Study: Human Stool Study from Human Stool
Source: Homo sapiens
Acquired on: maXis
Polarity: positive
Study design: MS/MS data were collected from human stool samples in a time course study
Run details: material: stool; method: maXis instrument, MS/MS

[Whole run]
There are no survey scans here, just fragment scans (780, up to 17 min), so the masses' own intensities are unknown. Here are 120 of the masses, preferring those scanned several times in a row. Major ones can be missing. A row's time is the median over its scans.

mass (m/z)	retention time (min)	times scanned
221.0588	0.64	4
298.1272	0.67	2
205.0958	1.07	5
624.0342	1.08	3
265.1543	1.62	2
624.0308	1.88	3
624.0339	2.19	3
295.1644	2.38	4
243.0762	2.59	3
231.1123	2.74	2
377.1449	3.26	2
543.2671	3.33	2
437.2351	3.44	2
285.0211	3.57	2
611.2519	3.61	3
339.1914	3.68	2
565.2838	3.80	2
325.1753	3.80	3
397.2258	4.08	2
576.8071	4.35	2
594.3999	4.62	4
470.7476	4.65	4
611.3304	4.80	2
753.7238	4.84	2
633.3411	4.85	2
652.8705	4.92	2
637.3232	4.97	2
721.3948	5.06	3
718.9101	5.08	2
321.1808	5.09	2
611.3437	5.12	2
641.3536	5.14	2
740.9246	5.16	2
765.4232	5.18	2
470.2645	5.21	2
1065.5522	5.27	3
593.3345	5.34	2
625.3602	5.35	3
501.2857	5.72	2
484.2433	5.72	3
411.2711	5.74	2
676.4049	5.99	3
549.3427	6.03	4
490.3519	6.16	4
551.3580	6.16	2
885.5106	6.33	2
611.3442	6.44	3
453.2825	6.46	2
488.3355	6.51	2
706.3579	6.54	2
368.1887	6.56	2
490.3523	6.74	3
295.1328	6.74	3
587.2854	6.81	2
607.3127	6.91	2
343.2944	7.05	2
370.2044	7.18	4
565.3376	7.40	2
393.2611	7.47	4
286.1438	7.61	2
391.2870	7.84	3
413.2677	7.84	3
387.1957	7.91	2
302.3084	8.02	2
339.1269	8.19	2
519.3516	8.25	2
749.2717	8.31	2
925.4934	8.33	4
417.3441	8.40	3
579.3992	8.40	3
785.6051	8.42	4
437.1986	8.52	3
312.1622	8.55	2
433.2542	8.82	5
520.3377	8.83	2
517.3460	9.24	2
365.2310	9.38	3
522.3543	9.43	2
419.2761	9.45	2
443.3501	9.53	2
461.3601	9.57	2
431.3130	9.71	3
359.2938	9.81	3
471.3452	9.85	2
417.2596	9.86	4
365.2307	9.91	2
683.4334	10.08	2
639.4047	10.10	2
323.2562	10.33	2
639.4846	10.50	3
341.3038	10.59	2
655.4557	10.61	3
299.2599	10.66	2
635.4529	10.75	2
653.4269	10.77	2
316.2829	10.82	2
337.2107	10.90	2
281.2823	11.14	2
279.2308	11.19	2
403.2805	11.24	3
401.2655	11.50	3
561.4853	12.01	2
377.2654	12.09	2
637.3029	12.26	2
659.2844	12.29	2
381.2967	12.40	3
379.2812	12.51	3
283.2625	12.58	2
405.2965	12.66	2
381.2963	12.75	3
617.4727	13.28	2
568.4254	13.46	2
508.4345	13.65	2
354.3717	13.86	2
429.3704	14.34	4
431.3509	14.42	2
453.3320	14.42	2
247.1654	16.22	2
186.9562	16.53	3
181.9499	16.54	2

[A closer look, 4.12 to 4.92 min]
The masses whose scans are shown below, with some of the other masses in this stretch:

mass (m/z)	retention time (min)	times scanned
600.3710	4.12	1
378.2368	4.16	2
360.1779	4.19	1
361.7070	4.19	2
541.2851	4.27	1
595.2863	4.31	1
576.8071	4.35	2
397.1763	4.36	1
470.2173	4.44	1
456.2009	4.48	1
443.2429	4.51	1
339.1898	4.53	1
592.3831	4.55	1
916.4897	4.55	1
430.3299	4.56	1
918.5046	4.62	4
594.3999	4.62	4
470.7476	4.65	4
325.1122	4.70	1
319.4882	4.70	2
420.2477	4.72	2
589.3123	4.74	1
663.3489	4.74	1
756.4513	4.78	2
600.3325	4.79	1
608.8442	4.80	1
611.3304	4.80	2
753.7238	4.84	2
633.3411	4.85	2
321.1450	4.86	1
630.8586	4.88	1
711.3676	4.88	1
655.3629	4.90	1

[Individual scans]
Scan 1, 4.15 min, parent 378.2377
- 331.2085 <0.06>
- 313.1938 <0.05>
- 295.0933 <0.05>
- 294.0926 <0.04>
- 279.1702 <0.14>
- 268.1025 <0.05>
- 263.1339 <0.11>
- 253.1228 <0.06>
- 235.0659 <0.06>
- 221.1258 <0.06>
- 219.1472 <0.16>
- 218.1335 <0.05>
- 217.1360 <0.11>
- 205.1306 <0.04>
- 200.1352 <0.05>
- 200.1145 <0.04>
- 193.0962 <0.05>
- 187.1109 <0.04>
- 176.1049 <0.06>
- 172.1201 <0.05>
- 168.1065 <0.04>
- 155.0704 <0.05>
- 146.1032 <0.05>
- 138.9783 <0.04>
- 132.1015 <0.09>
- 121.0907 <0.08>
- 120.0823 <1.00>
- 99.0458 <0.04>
Ion C20H32N3O4+, likely [M+H]+ of C20H31N3O4; structure open. This scan alone may not settle the call. (p = 0.74).
Annotated peaks: m/z 99.0458 C5H7O2+; m/z 120.0823 C8H10N+; m/z 132.1015 C6H14NO2+; m/z 155.0704 C8H11O3+; m/z 187.1109 C13H15O+; m/z 193.0962 C10H13N2O2+; m/z 217.1360 C13H17N2O+; m/z 253.1228 C17H17O2+; m/z 279.1702 C15H23N2O3+; m/z 313.1938 C19H25N2O2+
Possible structures for C20H31N3O4 [M+H]+ (probability): Phe-Val-Ile, CCC(C)C(NC(=O)C(NC(=O)C(N)Cc1ccccc1)C(C)C)C(=O)O (0.17); Phe-Val-Leu, CC(C)CC(NC(=O)C(NC(=O)C(N)Cc1ccccc1)C(C)C)C(=O)O (0.07); Val-Phe-Ile, CCC(C)C(NC(=O)C(Cc1ccccc1)NC(=O)C(N)C(C)C)C(=O)O (0.06); Leu-Phe-Val, CC(C)CC(N)C(=O)NC(Cc1ccccc1)C(=O)NC(C(=O)O)C(C)C (0.05); Val-Phe-Leu, CC(C)CC(NC(=O)C(Cc1ccccc1)NC(=O)C(N)C(C)C)C(=O)O (0.04); not listed (0.61)

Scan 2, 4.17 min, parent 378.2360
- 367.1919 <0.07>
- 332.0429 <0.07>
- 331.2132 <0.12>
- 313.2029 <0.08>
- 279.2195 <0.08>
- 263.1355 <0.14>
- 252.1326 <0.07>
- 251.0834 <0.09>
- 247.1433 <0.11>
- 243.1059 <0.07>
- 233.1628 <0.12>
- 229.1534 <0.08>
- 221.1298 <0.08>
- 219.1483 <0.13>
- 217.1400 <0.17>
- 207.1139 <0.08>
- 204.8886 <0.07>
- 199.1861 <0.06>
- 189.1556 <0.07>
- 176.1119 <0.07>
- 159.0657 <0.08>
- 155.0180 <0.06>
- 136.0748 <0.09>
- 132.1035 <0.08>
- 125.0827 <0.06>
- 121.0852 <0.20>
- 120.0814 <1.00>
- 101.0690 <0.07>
Best ion formula, uncertain: C20H32N3O4+. (p = 0.58).
Annotated peaks: m/z 120.0814 C8H10N+; m/z 132.1035 C6H14NO2+; m/z 136.0748 C8H10NO+; m/z 159.0657 C7H11O4+; m/z 207.1139 C11H15N2O2+; m/z 219.1483 C13H19N2O+; m/z 221.1298 C12H17N2O2+; m/z 229.1534 C11H21N2O3+; m/z 247.1433 C14H19N2O2+; m/z 252.1326 C12H18N3O3+
Possible structures for C20H31N3O4 [M+H]+ (probability): Phe-Val-Ile, CCC(C)C(NC(=O)C(NC(=O)C(N)Cc1ccccc1)C(C)C)C(=O)O (0.22); Phe-Ile-Val, CCC(C)C(NC(=O)C(N)Cc1ccccc1)C(=O)NC(C(=O)O)C(C)C (0.07); not listed (0.71)

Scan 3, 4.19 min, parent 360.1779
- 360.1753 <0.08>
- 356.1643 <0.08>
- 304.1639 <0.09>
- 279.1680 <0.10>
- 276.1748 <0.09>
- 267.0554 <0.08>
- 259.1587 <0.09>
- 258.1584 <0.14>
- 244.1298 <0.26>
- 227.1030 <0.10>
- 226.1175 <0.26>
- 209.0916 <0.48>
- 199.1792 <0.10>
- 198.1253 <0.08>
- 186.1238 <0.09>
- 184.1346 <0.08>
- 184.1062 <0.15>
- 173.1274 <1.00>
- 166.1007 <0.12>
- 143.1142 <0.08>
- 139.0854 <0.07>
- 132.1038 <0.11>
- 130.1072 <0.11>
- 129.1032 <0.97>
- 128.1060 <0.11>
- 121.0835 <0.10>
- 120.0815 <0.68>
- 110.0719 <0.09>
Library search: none. No formula scored well. Small ions: 132.1038 C6H14NO2+.

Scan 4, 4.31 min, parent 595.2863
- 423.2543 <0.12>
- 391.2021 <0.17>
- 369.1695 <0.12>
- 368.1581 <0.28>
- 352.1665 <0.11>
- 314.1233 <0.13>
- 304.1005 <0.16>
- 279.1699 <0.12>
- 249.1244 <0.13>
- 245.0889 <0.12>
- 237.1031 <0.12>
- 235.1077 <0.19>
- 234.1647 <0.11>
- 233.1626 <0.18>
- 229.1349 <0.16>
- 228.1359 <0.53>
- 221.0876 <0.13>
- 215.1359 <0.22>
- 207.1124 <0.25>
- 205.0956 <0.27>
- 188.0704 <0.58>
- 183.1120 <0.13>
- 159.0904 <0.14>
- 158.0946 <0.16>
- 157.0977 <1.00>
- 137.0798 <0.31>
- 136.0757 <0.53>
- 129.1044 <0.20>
Ion C30H39N6O7+, likely [M+H]+ of C30H38N6O7; structure open. (p = 0.91). Likely class: Polypeptides.
Annotated peaks: m/z 136.0757 C8H10NO+; m/z 157.0977 C7H13N2O2+; m/z 159.0904 C10H11N2+; m/z 183.1120 C9H15N2O2+; m/z 188.0704 C11H10NO2+; m/z 207.1124 C11H15N2O2+; m/z 221.0876 C6H13N4O5+; m/z 229.1349 C14H17N2O+; m/z 235.1077 C12H15N2O3+; m/z 237.1031 C15H13N2O+; m/z 245.0889 C8H13N4O5+; m/z 249.1244 C13H17N2O3+; m/z 279.1699 C15H23N2O3+

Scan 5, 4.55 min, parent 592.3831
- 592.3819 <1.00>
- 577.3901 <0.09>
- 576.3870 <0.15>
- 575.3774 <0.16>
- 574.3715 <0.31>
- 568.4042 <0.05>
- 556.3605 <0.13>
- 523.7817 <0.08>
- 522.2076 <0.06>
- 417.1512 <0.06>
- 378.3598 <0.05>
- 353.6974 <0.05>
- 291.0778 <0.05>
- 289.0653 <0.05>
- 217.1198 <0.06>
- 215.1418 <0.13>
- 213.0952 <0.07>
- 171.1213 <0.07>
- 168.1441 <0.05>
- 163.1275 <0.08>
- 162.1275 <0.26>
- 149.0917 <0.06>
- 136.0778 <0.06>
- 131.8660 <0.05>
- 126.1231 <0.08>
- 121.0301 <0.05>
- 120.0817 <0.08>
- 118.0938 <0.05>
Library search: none. No formula scored well. Neutral losses: H2O to 574.3715, 2 H2O to 556.3605.

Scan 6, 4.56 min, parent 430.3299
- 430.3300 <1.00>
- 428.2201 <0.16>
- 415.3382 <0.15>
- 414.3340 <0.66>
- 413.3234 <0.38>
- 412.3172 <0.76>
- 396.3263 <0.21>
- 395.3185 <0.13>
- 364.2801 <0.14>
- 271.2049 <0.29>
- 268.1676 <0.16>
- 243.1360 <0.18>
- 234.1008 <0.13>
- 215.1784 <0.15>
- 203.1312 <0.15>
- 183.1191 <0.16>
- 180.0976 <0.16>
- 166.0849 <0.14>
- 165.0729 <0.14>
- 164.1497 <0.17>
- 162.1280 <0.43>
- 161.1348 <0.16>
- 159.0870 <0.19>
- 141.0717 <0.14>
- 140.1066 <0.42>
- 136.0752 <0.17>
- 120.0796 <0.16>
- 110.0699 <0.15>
Best ion formula, uncertain: C27H44NO3+.

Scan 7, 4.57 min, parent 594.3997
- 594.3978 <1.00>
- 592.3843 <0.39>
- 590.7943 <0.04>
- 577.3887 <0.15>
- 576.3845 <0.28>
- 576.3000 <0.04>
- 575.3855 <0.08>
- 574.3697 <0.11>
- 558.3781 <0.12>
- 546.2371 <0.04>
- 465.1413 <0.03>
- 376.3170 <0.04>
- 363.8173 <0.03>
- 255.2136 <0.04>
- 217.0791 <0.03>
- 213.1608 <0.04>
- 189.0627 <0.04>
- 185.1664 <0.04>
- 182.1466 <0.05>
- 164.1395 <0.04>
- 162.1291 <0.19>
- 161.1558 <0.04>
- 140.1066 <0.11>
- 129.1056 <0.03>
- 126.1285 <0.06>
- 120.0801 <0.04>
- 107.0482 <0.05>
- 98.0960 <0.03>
Best ion formula, uncertain: C33H56NO8+. This scan alone may not settle the call. (p = 0.78).
Annotated peaks: m/z 98.0960 C6H12N+; m/z 107.0482 C7H7O+; m/z 120.0801 C8H10N+; m/z 126.1285 C8H16N+; m/z 140.1066 C8H14NO+; m/z 162.1291 C11H16N+; m/z 255.2136 C19H27+; m/z 558.3781 C33H52NO6+; m/z 576.3845 C33H54NO7+; m/z 594.3978 C33H56NO8+ precursor

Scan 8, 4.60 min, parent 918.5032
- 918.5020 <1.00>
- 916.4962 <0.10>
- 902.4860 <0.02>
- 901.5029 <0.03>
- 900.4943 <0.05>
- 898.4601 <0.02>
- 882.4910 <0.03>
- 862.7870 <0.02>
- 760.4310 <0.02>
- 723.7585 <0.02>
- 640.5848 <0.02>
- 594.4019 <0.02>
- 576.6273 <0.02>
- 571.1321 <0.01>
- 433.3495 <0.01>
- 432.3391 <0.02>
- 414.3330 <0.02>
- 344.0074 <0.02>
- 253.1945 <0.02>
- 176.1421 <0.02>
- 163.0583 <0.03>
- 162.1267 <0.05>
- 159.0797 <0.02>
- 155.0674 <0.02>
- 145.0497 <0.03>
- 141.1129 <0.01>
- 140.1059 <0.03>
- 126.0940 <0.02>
Best ion formula, uncertain: C45H76NO18+. (p = 0.53).
Annotated peaks: m/z 140.1059 C8H14NO+; m/z 145.0497 C6H9O4+; m/z 159.0797 C11H11O+; m/z 162.1267 C11H16N+; m/z 163.0583 C6H11O5+; m/z 176.1421 C12H18N+; m/z 253.1945 C19H25+; m/z 594.4019 C33H56NO8+; m/z 760.4310 C34H66NO17+; m/z 882.4910 C45H72NO16+; m/z 900.4943 C45H74NO17+

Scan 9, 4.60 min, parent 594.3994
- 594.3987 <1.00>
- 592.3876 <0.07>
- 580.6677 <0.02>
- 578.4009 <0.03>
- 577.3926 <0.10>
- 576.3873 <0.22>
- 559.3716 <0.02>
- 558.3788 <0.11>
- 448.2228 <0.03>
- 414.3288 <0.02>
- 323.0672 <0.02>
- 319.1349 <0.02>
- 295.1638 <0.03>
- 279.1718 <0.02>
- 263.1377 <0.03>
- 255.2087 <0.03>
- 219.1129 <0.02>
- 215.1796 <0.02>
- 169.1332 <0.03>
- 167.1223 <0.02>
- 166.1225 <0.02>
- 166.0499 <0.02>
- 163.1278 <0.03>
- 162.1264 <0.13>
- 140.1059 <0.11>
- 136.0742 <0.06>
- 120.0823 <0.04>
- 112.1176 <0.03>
Best ion formula, uncertain: C33H56NO8+. (p = 0.57).
Annotated peaks: m/z 120.0823 C8H10N+; m/z 136.0742 C8H10NO+; m/z 140.1059 C8H14NO+; m/z 162.1264 C11H16N+; m/z 166.0499 C8H8NO3+; m/z 166.1225 C10H16NO+; m/z 215.1796 C16H23+; m/z 255.2087 C19H27+; m/z 279.1718 C20H23O+; m/z 319.1349 C21H19O3+; m/z 558.3788 C33H52NO6+; m/z 576.3873 C33H54NO7+; m/z 594.3987 C33H56NO8+ precursor

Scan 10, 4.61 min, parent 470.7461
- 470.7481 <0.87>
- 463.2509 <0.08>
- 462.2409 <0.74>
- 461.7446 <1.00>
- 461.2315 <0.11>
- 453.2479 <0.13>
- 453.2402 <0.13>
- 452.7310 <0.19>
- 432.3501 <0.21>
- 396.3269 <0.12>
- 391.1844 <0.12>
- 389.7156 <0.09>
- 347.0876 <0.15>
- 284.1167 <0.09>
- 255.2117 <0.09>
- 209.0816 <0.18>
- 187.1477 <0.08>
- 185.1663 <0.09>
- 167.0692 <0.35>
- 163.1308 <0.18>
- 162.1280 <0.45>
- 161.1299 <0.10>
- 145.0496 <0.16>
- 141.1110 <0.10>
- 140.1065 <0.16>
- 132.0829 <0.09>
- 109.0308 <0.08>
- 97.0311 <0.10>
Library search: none. No formula scored well.

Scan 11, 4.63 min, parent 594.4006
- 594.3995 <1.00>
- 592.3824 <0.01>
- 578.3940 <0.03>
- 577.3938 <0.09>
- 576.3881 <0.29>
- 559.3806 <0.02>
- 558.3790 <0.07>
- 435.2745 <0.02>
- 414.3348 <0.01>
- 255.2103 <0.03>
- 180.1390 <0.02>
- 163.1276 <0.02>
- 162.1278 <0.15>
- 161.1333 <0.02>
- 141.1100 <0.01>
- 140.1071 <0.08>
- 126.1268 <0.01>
Ion C33H56NO8+, likely [M+H]+ of C33H55NO8; structure open. (p = 0.90). Likely class: Steroids and steroid derivatives.
Annotated peaks: m/z 126.1268 C8H16N+; m/z 140.1071 C8H14NO+; m/z 161.1333 C12H17+; m/z 162.1278 C11H16N+; m/z 180.1390 C11H18NO+; m/z 255.2103 C19H27+; m/z 414.3348 C27H44NO2+; m/z 435.2745 C25H39O6+; m/z 558.3790 C33H52NO6+; m/z 576.3881 C33H54NO7+; m/z 594.3995 C33H56NO8+ precursor

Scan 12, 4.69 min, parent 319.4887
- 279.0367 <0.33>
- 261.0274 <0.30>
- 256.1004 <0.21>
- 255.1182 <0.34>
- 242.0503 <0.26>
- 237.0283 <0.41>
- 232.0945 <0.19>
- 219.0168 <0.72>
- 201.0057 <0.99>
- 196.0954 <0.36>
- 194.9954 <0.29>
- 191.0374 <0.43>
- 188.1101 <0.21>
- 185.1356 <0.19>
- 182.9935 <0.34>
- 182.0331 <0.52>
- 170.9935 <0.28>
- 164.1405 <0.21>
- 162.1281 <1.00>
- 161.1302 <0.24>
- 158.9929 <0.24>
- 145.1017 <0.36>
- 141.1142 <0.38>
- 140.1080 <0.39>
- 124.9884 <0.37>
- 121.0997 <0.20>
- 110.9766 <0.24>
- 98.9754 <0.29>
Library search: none. No formula scored well.

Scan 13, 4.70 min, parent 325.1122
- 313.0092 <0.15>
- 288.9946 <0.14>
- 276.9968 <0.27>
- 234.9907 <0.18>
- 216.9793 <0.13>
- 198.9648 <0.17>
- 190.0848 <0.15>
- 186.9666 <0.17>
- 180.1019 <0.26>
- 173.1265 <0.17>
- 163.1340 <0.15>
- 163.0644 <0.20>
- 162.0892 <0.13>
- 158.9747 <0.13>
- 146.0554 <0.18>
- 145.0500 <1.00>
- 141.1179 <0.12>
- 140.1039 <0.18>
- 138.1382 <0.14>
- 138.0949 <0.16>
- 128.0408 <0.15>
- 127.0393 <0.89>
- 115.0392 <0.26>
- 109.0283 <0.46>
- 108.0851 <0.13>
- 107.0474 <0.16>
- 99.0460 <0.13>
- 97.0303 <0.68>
The ion is C12H21O10+. (p = 0.98).
Annotated peaks: m/z 97.0303 C5H5O2+; m/z 99.0460 C5H7O2+; m/z 107.0474 C7H7O+; m/z 109.0283 C6H5O2+; m/z 115.0392 C5H7O3+; m/z 127.0393 C6H7O3+; m/z 145.0500 C6H9O4+; m/z 163.1340 C8H19O3+

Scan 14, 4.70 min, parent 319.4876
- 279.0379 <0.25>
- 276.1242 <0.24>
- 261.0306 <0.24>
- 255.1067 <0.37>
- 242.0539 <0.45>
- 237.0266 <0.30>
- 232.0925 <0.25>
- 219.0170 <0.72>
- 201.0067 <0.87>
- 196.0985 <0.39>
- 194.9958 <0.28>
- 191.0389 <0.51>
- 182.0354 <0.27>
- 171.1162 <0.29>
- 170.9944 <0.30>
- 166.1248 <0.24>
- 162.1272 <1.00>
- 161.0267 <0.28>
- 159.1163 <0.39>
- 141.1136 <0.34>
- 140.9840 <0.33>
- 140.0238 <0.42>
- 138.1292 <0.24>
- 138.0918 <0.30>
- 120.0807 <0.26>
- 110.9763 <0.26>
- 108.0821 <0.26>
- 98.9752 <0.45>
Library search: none. No formula scored well. Small ions: 108.0821 C7H10N+.

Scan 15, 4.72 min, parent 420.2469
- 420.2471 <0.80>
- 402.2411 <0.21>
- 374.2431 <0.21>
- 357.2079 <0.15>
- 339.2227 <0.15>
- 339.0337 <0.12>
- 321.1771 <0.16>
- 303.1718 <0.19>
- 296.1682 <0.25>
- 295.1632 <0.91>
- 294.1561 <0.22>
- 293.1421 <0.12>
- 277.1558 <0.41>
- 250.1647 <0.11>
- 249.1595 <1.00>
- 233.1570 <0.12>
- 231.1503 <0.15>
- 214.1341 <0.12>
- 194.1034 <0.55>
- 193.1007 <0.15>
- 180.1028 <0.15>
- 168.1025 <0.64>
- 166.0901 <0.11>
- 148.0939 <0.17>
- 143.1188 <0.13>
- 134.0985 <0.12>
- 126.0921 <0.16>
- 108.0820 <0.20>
Best ion formula, uncertain: C22H34N3O5+. (p = 0.75).
Annotated peaks: m/z 108.0820 C7H10N+; m/z 126.0921 C7H12NO+; m/z 143.1188 C7H15N2O+; m/z 168.1025 C9H14NO2+; m/z 180.1028 C10H14NO2+; m/z 193.1007 C15H13+; m/z 194.1034 C7H16NO5+; m/z 214.1341 C13H16N3+; m/z 231.1503 C14H19N2O+; m/z 249.1595 C14H21N2O2+; m/z 295.1632 C15H23N2O4+; m/z 303.1718 C17H23N2O3+; m/z 374.2431 C21H32N3O3+; m/z 402.2411 C22H32N3O4+; m/z 420.2471 C22H34N3O5+ precursor

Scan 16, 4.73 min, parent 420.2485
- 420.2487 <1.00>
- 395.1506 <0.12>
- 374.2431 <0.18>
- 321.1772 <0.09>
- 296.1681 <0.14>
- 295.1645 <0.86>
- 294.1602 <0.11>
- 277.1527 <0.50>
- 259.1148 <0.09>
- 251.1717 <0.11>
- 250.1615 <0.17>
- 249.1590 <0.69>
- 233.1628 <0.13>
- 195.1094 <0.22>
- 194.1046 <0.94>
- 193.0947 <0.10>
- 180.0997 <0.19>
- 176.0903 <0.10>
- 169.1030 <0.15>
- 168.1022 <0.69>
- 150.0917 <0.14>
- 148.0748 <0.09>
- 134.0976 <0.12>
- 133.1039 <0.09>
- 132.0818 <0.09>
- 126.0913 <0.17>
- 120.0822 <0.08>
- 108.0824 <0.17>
Best ion formula, uncertain: C22H34N3O5+. (p = 0.75).
Annotated peaks: m/z 108.0824 C7H10N+; m/z 120.0822 C8H10N+; m/z 126.0913 C7H12NO+; m/z 132.0818 C9H10N+; m/z 134.0976 C9H12N+; m/z 148.0748 C9H10NO+; m/z 150.0917 C9H12NO+; m/z 168.1022 C9H14NO2+; m/z 176.0903 C7H14NO4+; m/z 249.1590 C14H21N2O2+; m/z 259.1148 C19H15O+; m/z 277.1527 C15H21N2O3+; m/z 295.1645 C15H23N2O4+; m/z 374.2431 C21H32N3O3+; m/z 420.2487 C22H34N3O5+ precursor

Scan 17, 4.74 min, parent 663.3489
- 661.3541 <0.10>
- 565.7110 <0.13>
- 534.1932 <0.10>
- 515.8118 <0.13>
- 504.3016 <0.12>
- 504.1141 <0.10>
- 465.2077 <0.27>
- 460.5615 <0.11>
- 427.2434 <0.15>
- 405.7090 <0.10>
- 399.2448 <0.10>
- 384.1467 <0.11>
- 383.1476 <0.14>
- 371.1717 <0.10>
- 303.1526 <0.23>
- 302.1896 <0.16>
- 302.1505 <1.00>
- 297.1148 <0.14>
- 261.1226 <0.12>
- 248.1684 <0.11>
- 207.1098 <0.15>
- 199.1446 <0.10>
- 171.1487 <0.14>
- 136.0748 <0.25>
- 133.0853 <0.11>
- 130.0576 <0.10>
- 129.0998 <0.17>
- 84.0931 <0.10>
Best ion formula, uncertain: C35H47N6O7+. (p = 0.56).
Annotated peaks: m/z 136.0748 C8H10NO+; m/z 171.1487 C9H19N2O+; m/z 199.1446 C10H19N2O2+; m/z 207.1098 C6H15N4O4+; m/z 534.1932 C27H28N5O7+
Possible structures for C35H46N6O7 [M+H]+ (probability): Tynorphin, CC(C)C(N)C(=O)NC(C(=O)NC(Cc1ccc(O)cc1)C(=O)N1CCCC1C(=O)NC(Cc1c[nH]c2ccccc12)C(=O)O)C(C)C (0.32); CC(C)C(NC(=O)C(N)Cc1ccc(O)cc1)C(=O)NC(C(=O)N1CCCC1C(=O)NC(Cc1c[nH]c2ccccc12)C(=O)O)C(C)C (0.08); not listed (0.60)

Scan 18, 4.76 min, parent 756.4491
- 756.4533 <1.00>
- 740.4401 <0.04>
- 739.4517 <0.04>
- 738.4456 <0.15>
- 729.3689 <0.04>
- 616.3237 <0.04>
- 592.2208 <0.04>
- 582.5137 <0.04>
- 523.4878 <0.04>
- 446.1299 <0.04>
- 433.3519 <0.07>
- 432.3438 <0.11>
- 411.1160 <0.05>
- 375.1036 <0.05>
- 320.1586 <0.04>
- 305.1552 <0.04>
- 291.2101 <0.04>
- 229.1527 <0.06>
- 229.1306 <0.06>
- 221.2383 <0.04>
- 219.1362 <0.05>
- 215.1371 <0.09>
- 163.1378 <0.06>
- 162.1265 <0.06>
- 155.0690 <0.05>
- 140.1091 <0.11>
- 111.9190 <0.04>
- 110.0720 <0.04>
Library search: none. No formula scored well. Neutral losses: H2O to 738.4456, C12H20O10 to 432.3438.

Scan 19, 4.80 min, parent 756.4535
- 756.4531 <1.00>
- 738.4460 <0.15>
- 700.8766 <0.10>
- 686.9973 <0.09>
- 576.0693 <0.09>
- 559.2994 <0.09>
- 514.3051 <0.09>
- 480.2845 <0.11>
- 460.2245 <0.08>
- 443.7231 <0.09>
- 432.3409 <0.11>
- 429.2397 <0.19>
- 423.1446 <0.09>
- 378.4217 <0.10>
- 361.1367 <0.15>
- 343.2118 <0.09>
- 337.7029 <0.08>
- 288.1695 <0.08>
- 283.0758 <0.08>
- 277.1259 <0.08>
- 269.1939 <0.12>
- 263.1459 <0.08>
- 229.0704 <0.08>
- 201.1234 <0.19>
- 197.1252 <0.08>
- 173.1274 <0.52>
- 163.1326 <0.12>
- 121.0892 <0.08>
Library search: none. No formula scored well. Neutral losses: H2O to 738.4460. Small ions: 163.1326 C8H19O3+.

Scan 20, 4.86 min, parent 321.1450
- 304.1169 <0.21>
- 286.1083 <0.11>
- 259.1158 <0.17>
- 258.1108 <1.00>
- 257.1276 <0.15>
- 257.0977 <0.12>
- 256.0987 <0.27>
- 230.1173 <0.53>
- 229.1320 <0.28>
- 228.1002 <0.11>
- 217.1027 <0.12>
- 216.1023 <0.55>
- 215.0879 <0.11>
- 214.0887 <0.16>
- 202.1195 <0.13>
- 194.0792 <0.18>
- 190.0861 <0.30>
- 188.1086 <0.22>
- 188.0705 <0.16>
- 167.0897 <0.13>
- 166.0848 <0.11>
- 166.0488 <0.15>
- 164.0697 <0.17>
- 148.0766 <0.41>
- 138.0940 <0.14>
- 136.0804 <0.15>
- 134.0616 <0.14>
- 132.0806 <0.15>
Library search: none. Candidate ion formulas, none certain: C16H21N2O5+, score 0.56. The first would be C16H20N2O5 as [M+H]+. Assuming C16H21N2O5+: assigned product ions: 304.1169 C16H18NO5+, 286.1083 C16H16NO4+, 258.1108 C15H16NO3+, 257.1276 C15H17N2O2+, 256.0987 C15H14NO3+, 230.1173 C14H16NO2+, 229.1320 C14H17N2O+, 228.1002 C14H14NO2+, 216.1023 C13H14NO2+, 214.0887 C13H12NO2+, 194.0792 C10H12NO3+, 190.0861 C11H12NO2+, 188.1086 C12H14NO+, 188.0705 C11H10NO2+, 167.0897 C6H15O5+, 166.0848 C9H12NO2+, 166.0488 C8H8NO3+, 164.0697 C9H10NO2+, 148.0766 C9H10NO+, 134.0616 C8H8NO+, 132.0806 C9H10N+. Neutral losses: NH3 to 304.1169, H2O + NH3 to 286.1083, CH2O2 + H2O to 257.1276.

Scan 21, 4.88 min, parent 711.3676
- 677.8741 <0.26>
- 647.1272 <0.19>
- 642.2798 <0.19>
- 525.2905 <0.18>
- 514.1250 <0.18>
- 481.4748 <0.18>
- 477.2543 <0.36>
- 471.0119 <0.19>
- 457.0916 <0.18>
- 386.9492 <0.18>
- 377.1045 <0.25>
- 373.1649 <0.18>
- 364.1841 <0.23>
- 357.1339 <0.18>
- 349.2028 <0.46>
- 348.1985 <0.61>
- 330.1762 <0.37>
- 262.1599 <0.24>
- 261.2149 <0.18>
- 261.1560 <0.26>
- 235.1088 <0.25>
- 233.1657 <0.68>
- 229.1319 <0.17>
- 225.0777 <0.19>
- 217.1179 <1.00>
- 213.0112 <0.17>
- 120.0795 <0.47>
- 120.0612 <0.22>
Ion C36H51N6O9+, likely [M+H]+ of C36H50N6O9; structure open. (p = 0.84). Likely class: Polypeptides. This scan alone may not settle the call.
Annotated peaks: m/z 120.0795 C8H10N+; m/z 233.1657 C14H21N2O+; m/z 235.1088 C12H15N2O3+; m/z 261.1560 C10H21N4O4+; m/z 261.2149 C13H29N2O3+; m/z 262.1599 C19H20N+

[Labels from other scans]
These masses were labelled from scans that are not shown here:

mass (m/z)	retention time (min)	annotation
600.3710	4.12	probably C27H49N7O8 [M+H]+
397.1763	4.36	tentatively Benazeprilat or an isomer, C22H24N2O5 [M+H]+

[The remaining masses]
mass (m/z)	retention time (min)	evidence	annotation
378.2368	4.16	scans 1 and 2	probably C20H31N3O4 [M+H]+
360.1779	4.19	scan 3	unassigned
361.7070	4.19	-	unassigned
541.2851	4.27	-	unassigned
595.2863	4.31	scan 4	probably C30H38N6O7 [M+H]+
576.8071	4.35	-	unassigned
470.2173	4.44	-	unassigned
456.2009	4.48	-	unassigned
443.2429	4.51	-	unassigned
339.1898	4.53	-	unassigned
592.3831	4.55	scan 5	unassigned
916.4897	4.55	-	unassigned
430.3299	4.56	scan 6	tentatively C27H44NO3+
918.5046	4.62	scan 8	tentatively C45H76NO18+
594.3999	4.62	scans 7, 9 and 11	probably C33H55NO8 [M+H]+
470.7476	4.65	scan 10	unassigned
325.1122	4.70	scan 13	C12H21O10+
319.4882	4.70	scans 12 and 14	unassigned
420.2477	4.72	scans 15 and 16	tentatively C22H34N3O5+
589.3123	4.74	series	likely a PEG-type polymer or detergent, in a series with steps of C2H4O
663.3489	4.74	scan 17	tentatively C35H47N6O7+
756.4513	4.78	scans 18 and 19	unassigned
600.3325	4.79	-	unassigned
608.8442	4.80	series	likely a PEG-type polymer or detergent, in a series with steps of C2H4O
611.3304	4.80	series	likely a PEG-type polymer or detergent, in a series with steps of C2H4O
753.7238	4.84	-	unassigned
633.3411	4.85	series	likely a PEG-type polymer or detergent, in a series with steps of C2H4O
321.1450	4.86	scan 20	unassigned
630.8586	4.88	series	likely a PEG-type polymer or detergent, in a series with steps of C2H4O
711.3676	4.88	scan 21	probably C36H50N6O9 [M+H]+
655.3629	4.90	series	likely a PEG-type polymer or detergent, in a series with steps of C2H4O